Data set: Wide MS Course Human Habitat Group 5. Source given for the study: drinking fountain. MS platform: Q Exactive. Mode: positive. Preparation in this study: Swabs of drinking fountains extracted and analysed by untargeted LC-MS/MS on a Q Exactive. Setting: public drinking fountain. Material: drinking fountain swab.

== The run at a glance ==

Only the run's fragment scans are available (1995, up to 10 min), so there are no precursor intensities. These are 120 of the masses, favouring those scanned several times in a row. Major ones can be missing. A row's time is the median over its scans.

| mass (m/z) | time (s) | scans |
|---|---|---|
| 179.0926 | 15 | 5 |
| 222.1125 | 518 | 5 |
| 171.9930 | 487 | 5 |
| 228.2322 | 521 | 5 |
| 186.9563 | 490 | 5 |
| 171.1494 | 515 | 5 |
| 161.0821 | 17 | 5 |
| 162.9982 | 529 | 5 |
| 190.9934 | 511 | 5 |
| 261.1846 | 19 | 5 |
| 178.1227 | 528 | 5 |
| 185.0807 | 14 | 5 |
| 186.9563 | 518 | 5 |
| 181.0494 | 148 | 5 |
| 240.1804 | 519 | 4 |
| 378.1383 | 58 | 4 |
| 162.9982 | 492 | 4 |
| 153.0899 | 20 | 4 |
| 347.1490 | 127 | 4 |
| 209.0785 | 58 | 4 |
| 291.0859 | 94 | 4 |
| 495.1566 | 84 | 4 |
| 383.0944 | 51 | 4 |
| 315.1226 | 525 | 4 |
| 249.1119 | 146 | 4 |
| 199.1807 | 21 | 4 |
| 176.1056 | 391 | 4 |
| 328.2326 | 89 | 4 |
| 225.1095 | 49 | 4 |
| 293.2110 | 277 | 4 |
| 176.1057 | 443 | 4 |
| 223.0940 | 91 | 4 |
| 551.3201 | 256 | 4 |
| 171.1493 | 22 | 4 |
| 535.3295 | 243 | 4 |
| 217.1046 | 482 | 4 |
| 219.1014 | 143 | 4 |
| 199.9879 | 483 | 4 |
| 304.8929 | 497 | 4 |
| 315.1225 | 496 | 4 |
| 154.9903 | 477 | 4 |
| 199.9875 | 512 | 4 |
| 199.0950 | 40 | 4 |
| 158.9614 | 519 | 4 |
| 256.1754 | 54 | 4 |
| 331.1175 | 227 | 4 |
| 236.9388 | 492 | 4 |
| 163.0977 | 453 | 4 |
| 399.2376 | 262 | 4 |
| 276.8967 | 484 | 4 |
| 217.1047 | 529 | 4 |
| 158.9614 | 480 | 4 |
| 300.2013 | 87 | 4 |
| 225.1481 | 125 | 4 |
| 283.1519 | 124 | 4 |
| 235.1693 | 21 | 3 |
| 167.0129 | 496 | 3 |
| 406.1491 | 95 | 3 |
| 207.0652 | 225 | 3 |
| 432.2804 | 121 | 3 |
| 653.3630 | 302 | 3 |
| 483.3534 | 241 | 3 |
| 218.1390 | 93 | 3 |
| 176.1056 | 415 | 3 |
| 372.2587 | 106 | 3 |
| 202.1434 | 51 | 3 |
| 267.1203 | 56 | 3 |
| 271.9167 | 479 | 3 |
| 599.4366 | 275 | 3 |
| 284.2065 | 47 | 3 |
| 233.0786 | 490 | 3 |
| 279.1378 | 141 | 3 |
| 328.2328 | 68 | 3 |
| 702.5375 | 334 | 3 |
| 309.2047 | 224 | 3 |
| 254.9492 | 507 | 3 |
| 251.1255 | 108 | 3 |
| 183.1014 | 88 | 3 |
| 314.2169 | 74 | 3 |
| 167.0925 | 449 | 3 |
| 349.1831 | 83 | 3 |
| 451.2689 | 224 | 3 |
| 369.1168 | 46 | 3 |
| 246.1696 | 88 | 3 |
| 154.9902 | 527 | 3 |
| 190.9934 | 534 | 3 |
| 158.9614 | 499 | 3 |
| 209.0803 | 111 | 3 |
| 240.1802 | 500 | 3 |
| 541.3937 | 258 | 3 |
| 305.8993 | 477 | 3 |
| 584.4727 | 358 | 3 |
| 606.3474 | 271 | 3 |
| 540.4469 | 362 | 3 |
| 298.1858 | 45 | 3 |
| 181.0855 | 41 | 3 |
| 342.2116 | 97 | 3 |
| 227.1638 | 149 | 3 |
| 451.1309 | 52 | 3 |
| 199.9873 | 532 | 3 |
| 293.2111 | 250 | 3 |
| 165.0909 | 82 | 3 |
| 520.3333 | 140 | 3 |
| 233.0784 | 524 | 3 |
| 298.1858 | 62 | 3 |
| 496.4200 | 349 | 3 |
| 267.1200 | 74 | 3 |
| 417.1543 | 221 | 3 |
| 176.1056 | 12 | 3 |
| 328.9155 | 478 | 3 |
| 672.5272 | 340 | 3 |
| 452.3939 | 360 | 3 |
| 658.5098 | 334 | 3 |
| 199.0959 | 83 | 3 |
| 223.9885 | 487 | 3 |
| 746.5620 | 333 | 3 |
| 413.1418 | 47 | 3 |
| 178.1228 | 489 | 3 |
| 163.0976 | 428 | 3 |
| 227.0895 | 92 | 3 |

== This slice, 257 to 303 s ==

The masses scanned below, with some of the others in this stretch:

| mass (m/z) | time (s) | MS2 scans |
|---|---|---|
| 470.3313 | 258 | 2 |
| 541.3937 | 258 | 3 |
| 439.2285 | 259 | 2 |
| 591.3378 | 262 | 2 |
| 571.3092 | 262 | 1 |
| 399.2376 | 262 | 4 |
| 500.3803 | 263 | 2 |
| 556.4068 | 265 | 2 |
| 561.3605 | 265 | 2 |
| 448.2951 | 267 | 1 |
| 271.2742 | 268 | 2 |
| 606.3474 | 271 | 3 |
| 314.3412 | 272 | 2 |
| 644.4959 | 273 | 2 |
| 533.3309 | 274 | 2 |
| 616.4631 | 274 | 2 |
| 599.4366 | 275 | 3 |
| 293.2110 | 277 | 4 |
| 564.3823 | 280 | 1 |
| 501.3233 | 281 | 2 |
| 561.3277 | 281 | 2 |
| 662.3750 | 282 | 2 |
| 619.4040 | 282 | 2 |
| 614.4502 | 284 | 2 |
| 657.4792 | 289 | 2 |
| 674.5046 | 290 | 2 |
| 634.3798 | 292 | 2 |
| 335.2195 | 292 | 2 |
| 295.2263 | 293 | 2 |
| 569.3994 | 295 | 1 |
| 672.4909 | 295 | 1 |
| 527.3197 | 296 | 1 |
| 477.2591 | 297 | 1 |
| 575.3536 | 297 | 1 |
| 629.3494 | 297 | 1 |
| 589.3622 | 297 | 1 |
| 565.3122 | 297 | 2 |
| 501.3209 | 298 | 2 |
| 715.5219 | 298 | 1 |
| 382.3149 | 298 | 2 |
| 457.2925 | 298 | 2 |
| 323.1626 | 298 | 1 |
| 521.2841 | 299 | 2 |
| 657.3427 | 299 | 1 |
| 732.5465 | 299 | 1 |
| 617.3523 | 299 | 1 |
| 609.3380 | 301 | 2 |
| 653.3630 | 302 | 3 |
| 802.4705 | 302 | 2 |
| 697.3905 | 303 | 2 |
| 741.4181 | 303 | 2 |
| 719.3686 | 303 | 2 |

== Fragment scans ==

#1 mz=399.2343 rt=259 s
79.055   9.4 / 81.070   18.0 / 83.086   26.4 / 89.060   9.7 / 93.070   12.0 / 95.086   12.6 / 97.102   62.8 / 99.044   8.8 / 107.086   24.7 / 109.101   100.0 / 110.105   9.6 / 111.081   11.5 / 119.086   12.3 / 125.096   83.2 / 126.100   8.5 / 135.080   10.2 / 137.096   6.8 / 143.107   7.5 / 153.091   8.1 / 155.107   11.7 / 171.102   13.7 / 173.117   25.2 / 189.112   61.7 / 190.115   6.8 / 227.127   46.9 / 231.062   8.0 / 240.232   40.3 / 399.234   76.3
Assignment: Low-mass fragments fit 173.117 C9H17O3+, 171.102 C9H15O3+, 155.107 C9H15O2+, 143.107 C8H15O2+, 137.096 C9H13O+, 135.080 C9H11O+, 125.096 C8H13O+, 119.086 C9H11+, 111.081 C7H11O+, 109.101 C8H13+, 107.086 C8H11+, 99.044 C5H7O2+, 97.102 C7H13+, 95.086 C7H11+, 93.070 C7H9+, 89.060 C4H9O2+, 83.086 C6H11+, 81.070 C6H9+, 79.055 C6H7+. Ranked ion formulas (unconfirmed): C19H36NaO7+ 0.11. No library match.

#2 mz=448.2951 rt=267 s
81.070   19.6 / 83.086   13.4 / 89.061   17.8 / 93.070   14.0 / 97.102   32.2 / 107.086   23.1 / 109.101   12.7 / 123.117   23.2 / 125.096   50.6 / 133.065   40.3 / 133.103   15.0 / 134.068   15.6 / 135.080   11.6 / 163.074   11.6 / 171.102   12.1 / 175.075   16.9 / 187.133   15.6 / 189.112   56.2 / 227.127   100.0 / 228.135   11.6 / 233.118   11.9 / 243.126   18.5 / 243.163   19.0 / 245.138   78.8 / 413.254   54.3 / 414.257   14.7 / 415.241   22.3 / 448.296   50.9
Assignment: Low-mass fragments fit 171.102 C9H15O3+, 135.080 C9H11O+, 125.096 C8H13O+, 123.117 C9H15+, 109.101 C8H13+, 107.086 C8H11+, 97.102 C7H13+, 93.070 C7H9+, 83.086 C6H11+, 81.070 C6H9+. Formula: undetermined. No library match.

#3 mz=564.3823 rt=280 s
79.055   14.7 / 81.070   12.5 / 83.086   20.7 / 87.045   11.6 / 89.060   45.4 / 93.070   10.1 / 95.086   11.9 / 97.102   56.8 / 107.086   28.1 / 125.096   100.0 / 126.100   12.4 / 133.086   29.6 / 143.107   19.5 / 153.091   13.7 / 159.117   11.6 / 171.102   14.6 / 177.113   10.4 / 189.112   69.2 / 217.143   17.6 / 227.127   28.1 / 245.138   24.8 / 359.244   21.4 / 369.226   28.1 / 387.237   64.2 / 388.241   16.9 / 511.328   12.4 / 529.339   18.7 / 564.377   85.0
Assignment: Low-mass fragments fit 171.102 C9H15O3+, 159.117 C12H15+, 143.107 C8H15O2+, 125.096 C8H13O+, 107.086 C8H11+, 97.102 C7H13+, 95.086 C7H11+, 93.070 C7H9+, 89.060 C4H9O2+, 87.045 C4H7O2+, 83.086 C6H11+, 81.070 C6H9+, 79.055 C6H7+. Formula: undetermined. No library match.

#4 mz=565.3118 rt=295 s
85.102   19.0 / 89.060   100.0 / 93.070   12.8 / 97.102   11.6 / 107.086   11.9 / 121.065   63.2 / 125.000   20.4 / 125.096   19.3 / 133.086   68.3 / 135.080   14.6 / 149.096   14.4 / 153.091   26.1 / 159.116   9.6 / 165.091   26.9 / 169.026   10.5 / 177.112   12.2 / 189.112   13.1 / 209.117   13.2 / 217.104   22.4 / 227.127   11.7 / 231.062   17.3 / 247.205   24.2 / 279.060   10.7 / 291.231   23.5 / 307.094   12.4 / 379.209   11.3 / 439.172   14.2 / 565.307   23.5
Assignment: Ion C27H50O10P+, likely [M+H]+ of C27H49O10P; structure open.
Peaks:
  85.102 C6H13+
  89.060 C4H9O2+
  93.070 C7H9+
  97.102 C7H13+
  107.086 C8H11+
  121.065 C8H9O+
  125.000 C2H6O4P+
  125.096 C8H13O+
  135.080 C9H11O+
  149.096 C10H13O+
  153.091 C9H13O2+
  159.116 C12H15+
  165.091 C10H13O2+
  169.026 C4H10O5P+
  189.112 C9H17O4+
  209.117 C12H17O3+
  227.127 C12H19O4+
  231.062 C6H16O7P+
  247.205 C17H27O+
  291.231 C19H31O2+
  307.094 C12H20O7P+
  439.172 C18H32O10P+ (loss of C9H18)
  565.307 precursor
Structure candidates for C27H49O10P [M+H]+, most likely first:
  CCCCCCCCCc1ccc(OCCOCCOCCOCCOCCOCCOP(=O)(O)O)cc1: 0.37
  CCCCCCCCCc1ccccc1OCCOCCOCCOCCOCCOCCOP(=O)(O)O: 0.12
  CC(C)CC(C)CC(C)c1ccccc1OCCOCCOCCOCCOCCOCCOP(=O)(O)O: 0.04
  something else: 0.47

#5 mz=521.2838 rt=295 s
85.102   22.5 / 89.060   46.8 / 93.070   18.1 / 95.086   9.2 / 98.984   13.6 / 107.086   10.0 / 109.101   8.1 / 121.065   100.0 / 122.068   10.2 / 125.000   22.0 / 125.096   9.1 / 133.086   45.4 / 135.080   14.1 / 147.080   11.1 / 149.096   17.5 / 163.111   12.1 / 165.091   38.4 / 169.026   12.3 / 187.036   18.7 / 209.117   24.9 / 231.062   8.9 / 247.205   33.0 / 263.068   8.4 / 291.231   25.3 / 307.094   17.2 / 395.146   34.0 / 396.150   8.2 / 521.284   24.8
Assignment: Low-mass fragments fit 149.096 C10H13O+, 135.080 C9H11O+, 125.096 C8H13O+, 121.065 C8H9O+, 109.101 C8H13+, 107.086 C8H11+, 95.086 C7H11+, 93.070 C7H9+, 89.060 C4H9O2+, 85.102 C6H13+. Formula: undetermined. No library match.

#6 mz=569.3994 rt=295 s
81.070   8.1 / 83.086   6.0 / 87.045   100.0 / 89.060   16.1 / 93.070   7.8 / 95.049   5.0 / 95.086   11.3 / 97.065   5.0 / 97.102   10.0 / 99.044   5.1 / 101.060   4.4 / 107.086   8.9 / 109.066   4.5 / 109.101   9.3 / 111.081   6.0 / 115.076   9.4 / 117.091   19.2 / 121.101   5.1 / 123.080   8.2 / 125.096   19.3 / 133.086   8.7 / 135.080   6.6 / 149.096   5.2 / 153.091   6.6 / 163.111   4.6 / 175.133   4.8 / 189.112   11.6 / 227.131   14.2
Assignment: Low-mass fragments fit 149.096 C10H13O+, 135.080 C9H11O+, 125.096 C8H13O+, 123.080 C8H11O+, 121.101 C9H13+, 117.091 C6H13O2+, 115.076 C6H11O2+, 111.081 C7H11O+, 109.101 C8H13+, 107.086 C8H11+, 99.044 C5H7O2+, 97.102 C7H13+, 95.086 C7H11+, 95.049 C6H7O+, 93.070 C7H9+, 89.060 C4H9O2+, 87.045 C4H7O2+, 83.086 C6H11+, 81.070 C6H9+. Formula: undetermined. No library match.

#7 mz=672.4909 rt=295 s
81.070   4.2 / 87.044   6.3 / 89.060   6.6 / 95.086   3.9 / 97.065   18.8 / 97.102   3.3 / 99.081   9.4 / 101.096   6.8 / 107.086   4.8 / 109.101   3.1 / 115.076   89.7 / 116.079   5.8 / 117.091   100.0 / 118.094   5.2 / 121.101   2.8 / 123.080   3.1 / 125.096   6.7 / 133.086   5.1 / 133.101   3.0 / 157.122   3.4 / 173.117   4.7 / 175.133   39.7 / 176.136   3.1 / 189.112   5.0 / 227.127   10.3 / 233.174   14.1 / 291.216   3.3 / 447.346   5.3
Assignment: Ion C33H70NO12+, likely [M+NH4]+ of C33H66O12; structure open. This scan alone may not settle the call.
Peaks:
  81.070 C6H9+
  87.044 C4H7O2+
  89.060 C4H9O2+
  97.065 C6H9O+
  99.081 C6H11O+
  101.096 C6H13O+
  107.086 C8H11+
  115.076 C6H11O2+
  117.091 C6H13O2+
  125.096 C8H13O+
  173.117 C9H17O3+
  175.133 C9H19O3+
  189.112 C9H17O4+
  227.127 C12H19O4+
  233.174 C12H25O4+
Structure candidates for C33H66O12 [M+NH4]+, most likely first:
  CC(O)COC(C)COC(C)COC(C)COC(C)COC(C)COC(C)COC(C)COC(C)COC(C)COCC1CO1 (in silico): 0.11
  something else: 0.89

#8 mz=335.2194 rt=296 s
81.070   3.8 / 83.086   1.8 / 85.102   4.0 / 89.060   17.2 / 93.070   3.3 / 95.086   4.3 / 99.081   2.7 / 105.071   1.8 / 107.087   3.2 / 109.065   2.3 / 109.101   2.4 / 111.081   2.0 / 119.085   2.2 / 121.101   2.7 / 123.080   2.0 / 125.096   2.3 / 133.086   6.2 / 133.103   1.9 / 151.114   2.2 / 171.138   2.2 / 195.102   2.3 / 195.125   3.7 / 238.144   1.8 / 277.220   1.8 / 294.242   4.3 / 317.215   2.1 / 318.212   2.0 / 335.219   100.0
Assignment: Best ion formula, uncertain: C18H32NaO4+.
Peaks:
  81.070 C6H9+
  83.086 C6H11+
  85.102 C6H13+
  93.070 C7H9+
  95.086 C7H11+
  99.081 C6H11O+
  109.065 C7H9O+
  109.101 C8H13+
  111.081 C7H11O+
  119.085 C9H11+
  121.101 C9H13+
  123.080 C8H11O+
  125.096 C8H13O+
  171.138 C10H19O2+ (loss of C8H13NaO2)
  195.102 C11H15O3+
  335.219 precursor

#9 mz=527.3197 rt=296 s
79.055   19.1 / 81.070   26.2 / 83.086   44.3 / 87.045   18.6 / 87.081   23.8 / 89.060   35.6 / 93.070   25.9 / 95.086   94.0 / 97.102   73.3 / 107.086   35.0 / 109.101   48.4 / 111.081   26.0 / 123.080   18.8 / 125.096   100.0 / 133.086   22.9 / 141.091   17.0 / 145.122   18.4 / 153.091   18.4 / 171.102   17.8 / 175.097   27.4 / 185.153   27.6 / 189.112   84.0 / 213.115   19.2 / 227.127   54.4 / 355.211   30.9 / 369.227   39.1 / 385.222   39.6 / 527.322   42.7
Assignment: Low-mass fragments fit 171.102 C9H15O3+, 145.122 C8H17O2+, 141.091 C8H13O2+, 125.096 C8H13O+, 123.080 C8H11O+, 111.081 C7H11O+, 109.101 C8H13+, 107.086 C8H11+, 97.102 C7H13+, 95.086 C7H11+, 93.070 C7H9+, 89.060 C4H9O2+, 87.081 C5H11O+, 87.045 C4H7O2+, 83.086 C6H11+, 81.070 C6H9+, 79.055 C6H7+. Ranked ion formulas (unconfirmed): C28H47O9+ 0.47. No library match.

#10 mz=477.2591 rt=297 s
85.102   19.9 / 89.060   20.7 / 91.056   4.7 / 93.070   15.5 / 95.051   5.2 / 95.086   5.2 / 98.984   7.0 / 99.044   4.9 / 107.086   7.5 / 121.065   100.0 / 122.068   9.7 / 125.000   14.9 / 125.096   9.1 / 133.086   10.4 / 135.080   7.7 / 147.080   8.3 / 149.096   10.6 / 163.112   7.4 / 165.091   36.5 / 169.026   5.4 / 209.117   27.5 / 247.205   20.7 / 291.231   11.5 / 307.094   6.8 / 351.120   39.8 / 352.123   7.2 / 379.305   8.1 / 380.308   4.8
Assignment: Ranked ion formulas (unconfirmed): C25H37N2O7+ 0.56; C23H42O8P+ 0.12. Assuming C25H37N2O7+: fragments: 351.120 C16H19N2O7+, 307.094 C14H15N2O6+, 291.231 C19H31O2+, 247.205 C17H27O+, 209.117 C12H17O3+, 165.091 C10H13O2+, 163.112 C11H15O+, 149.096 C10H13O+, 147.080 C10H11O+, 135.080 C9H11O+, 125.096 C8H13O+, 121.065 C8H9O+, 107.086 C8H11+, 99.044 C5H7O2+, 95.086 C7H11+, 93.070 C7H9+, 85.102 C6H13+. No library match.

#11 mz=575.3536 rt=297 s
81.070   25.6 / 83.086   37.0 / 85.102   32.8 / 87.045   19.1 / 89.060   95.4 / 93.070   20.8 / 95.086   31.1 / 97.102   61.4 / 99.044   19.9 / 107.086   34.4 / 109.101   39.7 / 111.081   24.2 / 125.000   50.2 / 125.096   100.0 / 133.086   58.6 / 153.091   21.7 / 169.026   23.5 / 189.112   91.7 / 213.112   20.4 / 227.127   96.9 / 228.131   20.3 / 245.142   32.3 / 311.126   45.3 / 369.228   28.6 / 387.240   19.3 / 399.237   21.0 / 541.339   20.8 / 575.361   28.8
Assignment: Low-mass fragments fit 125.096 C8H13O+, 111.081 C7H11O+, 109.101 C8H13+, 107.086 C8H11+, 99.044 C5H7O2+, 97.102 C7H13+, 95.086 C7H11+, 93.070 C7H9+, 89.060 C4H9O2+, 87.045 C4H7O2+, 85.102 C6H13+, 83.086 C6H11+, 81.070 C6H9+. Ranked ion formulas (unconfirmed): C31H52NaO8+ 0.20. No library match.

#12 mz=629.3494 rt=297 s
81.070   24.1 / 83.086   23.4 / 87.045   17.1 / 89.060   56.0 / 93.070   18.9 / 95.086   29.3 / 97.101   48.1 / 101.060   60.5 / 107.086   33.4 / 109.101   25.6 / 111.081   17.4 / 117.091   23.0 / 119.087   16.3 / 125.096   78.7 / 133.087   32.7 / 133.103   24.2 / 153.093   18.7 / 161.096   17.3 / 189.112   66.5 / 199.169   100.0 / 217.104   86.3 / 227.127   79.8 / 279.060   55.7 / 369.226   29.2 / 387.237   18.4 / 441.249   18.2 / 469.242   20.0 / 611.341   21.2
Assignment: Precursor loses H2O to 611.341. Low-mass fragments fit 125.096 C8H13O+, 117.091 C6H13O2+, 111.081 C7H11O+, 109.101 C8H13+, 107.086 C8H11+, 101.060 C5H9O2+, 97.101 C7H13+, 95.086 C7H11+, 93.070 C7H9+, 89.060 C4H9O2+, 87.045 C4H7O2+, 83.086 C6H11+, 81.070 C6H9+. Formula: undetermined. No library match.

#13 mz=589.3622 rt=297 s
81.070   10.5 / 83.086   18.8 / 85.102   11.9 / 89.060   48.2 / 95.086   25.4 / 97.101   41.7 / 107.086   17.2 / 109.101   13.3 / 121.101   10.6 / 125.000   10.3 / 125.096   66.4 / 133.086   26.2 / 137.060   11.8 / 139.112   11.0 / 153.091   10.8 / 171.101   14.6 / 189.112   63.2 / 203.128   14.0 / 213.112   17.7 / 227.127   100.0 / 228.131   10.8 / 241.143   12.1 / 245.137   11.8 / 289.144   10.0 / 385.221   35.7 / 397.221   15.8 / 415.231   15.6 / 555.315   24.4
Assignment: Low-mass fragments fit 171.101 C9H15O3+, 139.112 C9H15O+, 125.096 C8H13O+, 121.101 C9H13+, 109.101 C8H13+, 107.086 C8H11+, 97.101 C7H13+, 95.086 C7H11+, 89.060 C4H9O2+, 85.102 C6H13+, 83.086 C6H11+, 81.070 C6H9+. Formula: undetermined. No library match.

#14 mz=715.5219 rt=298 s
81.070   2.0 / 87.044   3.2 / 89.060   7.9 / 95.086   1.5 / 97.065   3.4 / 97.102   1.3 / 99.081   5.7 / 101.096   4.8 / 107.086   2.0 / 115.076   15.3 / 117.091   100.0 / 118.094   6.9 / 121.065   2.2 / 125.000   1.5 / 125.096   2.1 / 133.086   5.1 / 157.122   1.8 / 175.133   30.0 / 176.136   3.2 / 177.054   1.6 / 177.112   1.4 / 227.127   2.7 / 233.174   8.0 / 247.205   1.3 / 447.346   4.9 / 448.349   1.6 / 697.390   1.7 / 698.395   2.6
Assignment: [M+H]+ of C36H74O13; best candidate, uncertain: PPG (12), CC(O)COC(C)COC(C)COC(C)COC(C)COC(C)COC(C)COC(C)COC(C)COC(C)COC(C)COC(C)CO. Likely class: Organooxygen compounds.
Peaks:
  89.060 C4H9O2+
  99.081 C6H11O+
  101.096 C6H13O+
  115.076 C6H11O2+
  117.091 C6H13O2+
  175.133 C9H19O3+
  233.174 C12H25O4+
Structure candidates for C36H74O13 [M+H]+, most likely first:
  PPG (12), CC(O)COC(C)COC(C)COC(C)COC(C)COC(C)COC(C)COC(C)COC(C)COC(C)COC(C)COC(C)CO: 0.67
  something else: 0.33

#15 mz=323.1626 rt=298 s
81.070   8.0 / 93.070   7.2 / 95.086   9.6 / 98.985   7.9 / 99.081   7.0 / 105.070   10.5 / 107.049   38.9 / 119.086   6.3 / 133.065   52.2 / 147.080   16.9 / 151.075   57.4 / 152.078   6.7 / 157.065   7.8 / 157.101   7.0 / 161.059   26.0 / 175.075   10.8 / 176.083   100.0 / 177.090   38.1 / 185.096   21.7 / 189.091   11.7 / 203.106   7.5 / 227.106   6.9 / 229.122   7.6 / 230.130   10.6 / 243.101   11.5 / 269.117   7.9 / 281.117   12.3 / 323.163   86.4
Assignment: Precursor loses C3H6 to 281.117. Low-mass fragments fit 157.101 C12H13+, 119.086 C9H11+, 107.049 C7H7O+, 105.070 C8H9+, 99.081 C6H11O+, 95.086 C7H11+, 93.070 C7H9+, 81.070 C6H9+. Ranked ion formulas (unconfirmed): C21H23O3+ 0.35. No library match.

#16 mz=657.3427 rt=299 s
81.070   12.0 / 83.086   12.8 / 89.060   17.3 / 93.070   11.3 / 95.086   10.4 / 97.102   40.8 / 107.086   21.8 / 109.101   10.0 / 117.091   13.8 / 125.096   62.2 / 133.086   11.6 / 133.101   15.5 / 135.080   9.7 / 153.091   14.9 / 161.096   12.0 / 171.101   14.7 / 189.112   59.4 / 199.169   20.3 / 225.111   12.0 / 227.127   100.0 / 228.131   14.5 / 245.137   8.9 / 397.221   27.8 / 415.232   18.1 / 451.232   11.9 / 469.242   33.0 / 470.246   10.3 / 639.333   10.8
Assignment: Precursor loses H2O to 639.333. Low-mass fragments fit 171.101 C9H15O3+, 135.080 C9H11O+, 125.096 C8H13O+, 117.091 C6H13O2+, 109.101 C8H13+, 107.086 C8H11+, 97.102 C7H13+, 95.086 C7H11+, 93.070 C7H9+, 89.060 C4H9O2+, 83.086 C6H11+, 81.070 C6H9+. Formula: undetermined. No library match.

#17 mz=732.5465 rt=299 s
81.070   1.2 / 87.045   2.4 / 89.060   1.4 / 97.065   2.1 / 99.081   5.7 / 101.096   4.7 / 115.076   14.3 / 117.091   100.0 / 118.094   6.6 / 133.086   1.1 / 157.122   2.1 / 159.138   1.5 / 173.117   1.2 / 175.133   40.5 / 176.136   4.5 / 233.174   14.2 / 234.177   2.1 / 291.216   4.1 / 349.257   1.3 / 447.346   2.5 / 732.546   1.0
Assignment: Appears at about the same time as scan 14, and together they fit one molecule, C36H74O13, as [M+H]+ there and [M+NH4]+ here. [M+NH4]+ of C36H74O13; best candidate, uncertain: PPG (12), CC(O)COC(C)COC(C)COC(C)COC(C)COC(C)COC(C)COC(C)COC(C)COC(C)COC(C)COC(C)CO. Likely class: Organooxygen compounds.
Peaks:
  99.081 C6H11O+
  101.096 C6H13O+
  115.076 C6H11O2+
  117.091 C6H13O2+
  175.133 C9H19O3+
  233.174 C12H25O4+
  291.216 C15H31O5+
  732.546 precursor
Structure candidates for C36H74O13 [M+NH4]+, most likely first:
  PPG (12), CC(O)COC(C)COC(C)COC(C)COC(C)COC(C)COC(C)COC(C)COC(C)COC(C)COC(C)COC(C)CO: 0.69
  OCCCOCCCOCCCOCCCOCCCOCCCOCCCOCCCOCCCOCCCOCCCOCCCO: 0.05
  something else: 0.26

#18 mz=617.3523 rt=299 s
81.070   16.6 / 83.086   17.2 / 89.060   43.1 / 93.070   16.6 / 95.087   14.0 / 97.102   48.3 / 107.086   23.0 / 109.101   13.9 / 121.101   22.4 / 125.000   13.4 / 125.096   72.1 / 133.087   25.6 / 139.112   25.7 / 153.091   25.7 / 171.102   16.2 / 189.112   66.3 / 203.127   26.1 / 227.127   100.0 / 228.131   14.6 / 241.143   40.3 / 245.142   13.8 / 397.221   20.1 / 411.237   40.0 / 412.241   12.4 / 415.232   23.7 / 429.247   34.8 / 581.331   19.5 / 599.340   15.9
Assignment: Best ion formula, uncertain: C31H53O12+.
Peaks:
  81.070 C6H9+
  83.086 C6H11+
  89.060 C4H9O2+
  93.070 C7H9+
  97.102 C7H13+
  107.086 C8H11+
  109.101 C8H13+
  121.101 C9H13+
  125.096 C8H13O+
  139.112 C9H15O+
  153.091 C9H13O2+
  171.102 C9H15O3+
  189.112 C9H17O4+
  203.127 C10H19O4+
  227.127 C12H19O4+
  241.143 C13H21O4+
  397.221 C21H33O7+
  411.237 C22H35O7+
  415.232 C21H35O8+
  429.247 C22H37O8+ (loss of C9H16O4)
  581.331 C31H49O10+ (loss of 2 H2O)

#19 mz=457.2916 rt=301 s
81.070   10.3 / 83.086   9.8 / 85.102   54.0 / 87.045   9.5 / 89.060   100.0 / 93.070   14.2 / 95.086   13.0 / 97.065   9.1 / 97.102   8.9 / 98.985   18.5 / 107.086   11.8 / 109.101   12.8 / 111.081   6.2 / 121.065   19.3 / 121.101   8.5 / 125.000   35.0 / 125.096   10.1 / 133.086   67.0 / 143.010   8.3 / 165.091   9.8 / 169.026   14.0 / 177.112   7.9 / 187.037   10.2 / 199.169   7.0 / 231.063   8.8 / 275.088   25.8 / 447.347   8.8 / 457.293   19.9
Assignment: Low-mass fragments fit 125.096 C8H13O+, 121.101 C9H13+, 121.065 C8H9O+, 111.081 C7H11O+, 109.101 C8H13+, 107.086 C8H11+, 97.102 C7H13+, 97.065 C6H9O+, 95.086 C7H11+, 93.070 C7H9+, 89.060 C4H9O2+, 87.045 C4H7O2+, 85.102 C6H13+, 83.086 C6H11+, 81.070 C6H9+. Ranked ion formulas (unconfirmed): C21H46O8P+ 0.11. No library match.

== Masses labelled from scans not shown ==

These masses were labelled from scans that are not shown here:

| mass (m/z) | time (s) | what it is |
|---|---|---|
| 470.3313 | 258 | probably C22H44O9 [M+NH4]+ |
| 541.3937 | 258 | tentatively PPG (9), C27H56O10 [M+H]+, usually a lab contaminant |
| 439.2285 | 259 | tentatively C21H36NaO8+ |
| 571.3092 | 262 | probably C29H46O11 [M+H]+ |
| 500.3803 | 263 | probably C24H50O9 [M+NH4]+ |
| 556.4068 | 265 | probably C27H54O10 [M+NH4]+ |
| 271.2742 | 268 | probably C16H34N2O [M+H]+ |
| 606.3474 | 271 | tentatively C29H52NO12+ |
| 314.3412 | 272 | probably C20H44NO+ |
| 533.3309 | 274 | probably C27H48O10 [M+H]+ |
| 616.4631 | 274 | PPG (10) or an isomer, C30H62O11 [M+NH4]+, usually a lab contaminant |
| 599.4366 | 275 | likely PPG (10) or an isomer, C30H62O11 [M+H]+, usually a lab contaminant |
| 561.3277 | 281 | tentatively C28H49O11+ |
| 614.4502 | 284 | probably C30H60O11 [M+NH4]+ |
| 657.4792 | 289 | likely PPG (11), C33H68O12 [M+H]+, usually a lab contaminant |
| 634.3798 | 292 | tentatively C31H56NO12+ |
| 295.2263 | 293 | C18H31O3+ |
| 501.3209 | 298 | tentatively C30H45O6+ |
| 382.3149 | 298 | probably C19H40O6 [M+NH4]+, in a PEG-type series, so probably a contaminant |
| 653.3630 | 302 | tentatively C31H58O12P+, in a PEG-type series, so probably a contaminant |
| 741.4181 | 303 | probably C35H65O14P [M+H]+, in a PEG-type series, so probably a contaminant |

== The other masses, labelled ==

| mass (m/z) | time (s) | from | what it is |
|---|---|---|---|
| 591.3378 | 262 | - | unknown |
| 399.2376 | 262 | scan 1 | unknown |
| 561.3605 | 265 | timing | probably [M+Na]+ of the molecule that gives 556.4068 (C27H54O10) |
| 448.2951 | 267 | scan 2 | unknown |
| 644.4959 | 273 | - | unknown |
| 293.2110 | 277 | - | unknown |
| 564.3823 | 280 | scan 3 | unknown |
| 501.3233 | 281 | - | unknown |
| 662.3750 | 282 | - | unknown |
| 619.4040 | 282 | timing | probably [M+Na]+ of the molecule that gives 614.4502 (C30H60O11) |
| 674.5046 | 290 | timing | probably [M+NH4]+ of the molecule that gives 657.4792 (likely PPG (11)), usually a lab contaminant |
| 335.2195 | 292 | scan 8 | tentatively C18H32NaO4+ |
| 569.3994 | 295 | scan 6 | unknown |
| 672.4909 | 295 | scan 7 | probably C33H66O12 [M+NH4]+ |
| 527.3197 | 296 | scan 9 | unknown |
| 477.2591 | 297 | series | likely an ethoxylated polymer, in a series 44.026 Da apart in neutral mass |
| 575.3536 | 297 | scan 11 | unknown |
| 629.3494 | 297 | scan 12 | unknown |
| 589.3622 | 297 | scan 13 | unknown |
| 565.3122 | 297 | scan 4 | probably C27H49O10P [M+H]+, in a PEG-type series, so probably a contaminant |
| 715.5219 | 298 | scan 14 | tentatively PPG (12), C36H74O13 [M+H]+, usually a lab contaminant |
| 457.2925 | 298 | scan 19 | unknown |
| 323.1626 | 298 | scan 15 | unknown |
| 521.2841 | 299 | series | likely an ethoxylated polymer, in a series 44.026 Da apart in neutral mass |
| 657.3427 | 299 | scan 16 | unknown |
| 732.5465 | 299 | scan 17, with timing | probably [M+NH4]+ of the molecule that gives 715.5219 (tentatively PPG (12)), usually a lab contaminant |
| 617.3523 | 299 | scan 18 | tentatively C31H53O12+ |
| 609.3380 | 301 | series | likely an ethoxylated polymer, in a series 44.026 Da apart in neutral mass |
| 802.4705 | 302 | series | likely an ethoxylated polymer, in a series 44.026 Da apart in neutral mass |
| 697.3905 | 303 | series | likely an ethoxylated polymer, in a series 44.026 Da apart in neutral mass |
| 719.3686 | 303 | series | likely an ethoxylated polymer, in a series 44.026 Da apart in neutral mass |

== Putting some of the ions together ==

- At 265 s, 2 masses probably come from one molecule, C27H54O10: 556.4068 [M+NH4]+ and 561.3605 [M+Na]+.
- At 284 s, 2 masses probably come from one molecule, C30H60O11: 614.4502 [M+NH4]+ and 619.4040 [M+Na]+.
- At 289 s, 2 masses probably come from one molecule, likely PPG (11) (C33H68O12), usually a lab contaminant: 657.4792 [M+H]+ and 674.5046 [M+NH4]+.
- At 298 s, 2 masses probably come from one molecule, tentatively PPG (12) (C36H74O13), usually a lab contaminant: 715.5219 [M+H]+ and 732.5465 [M+NH4]+.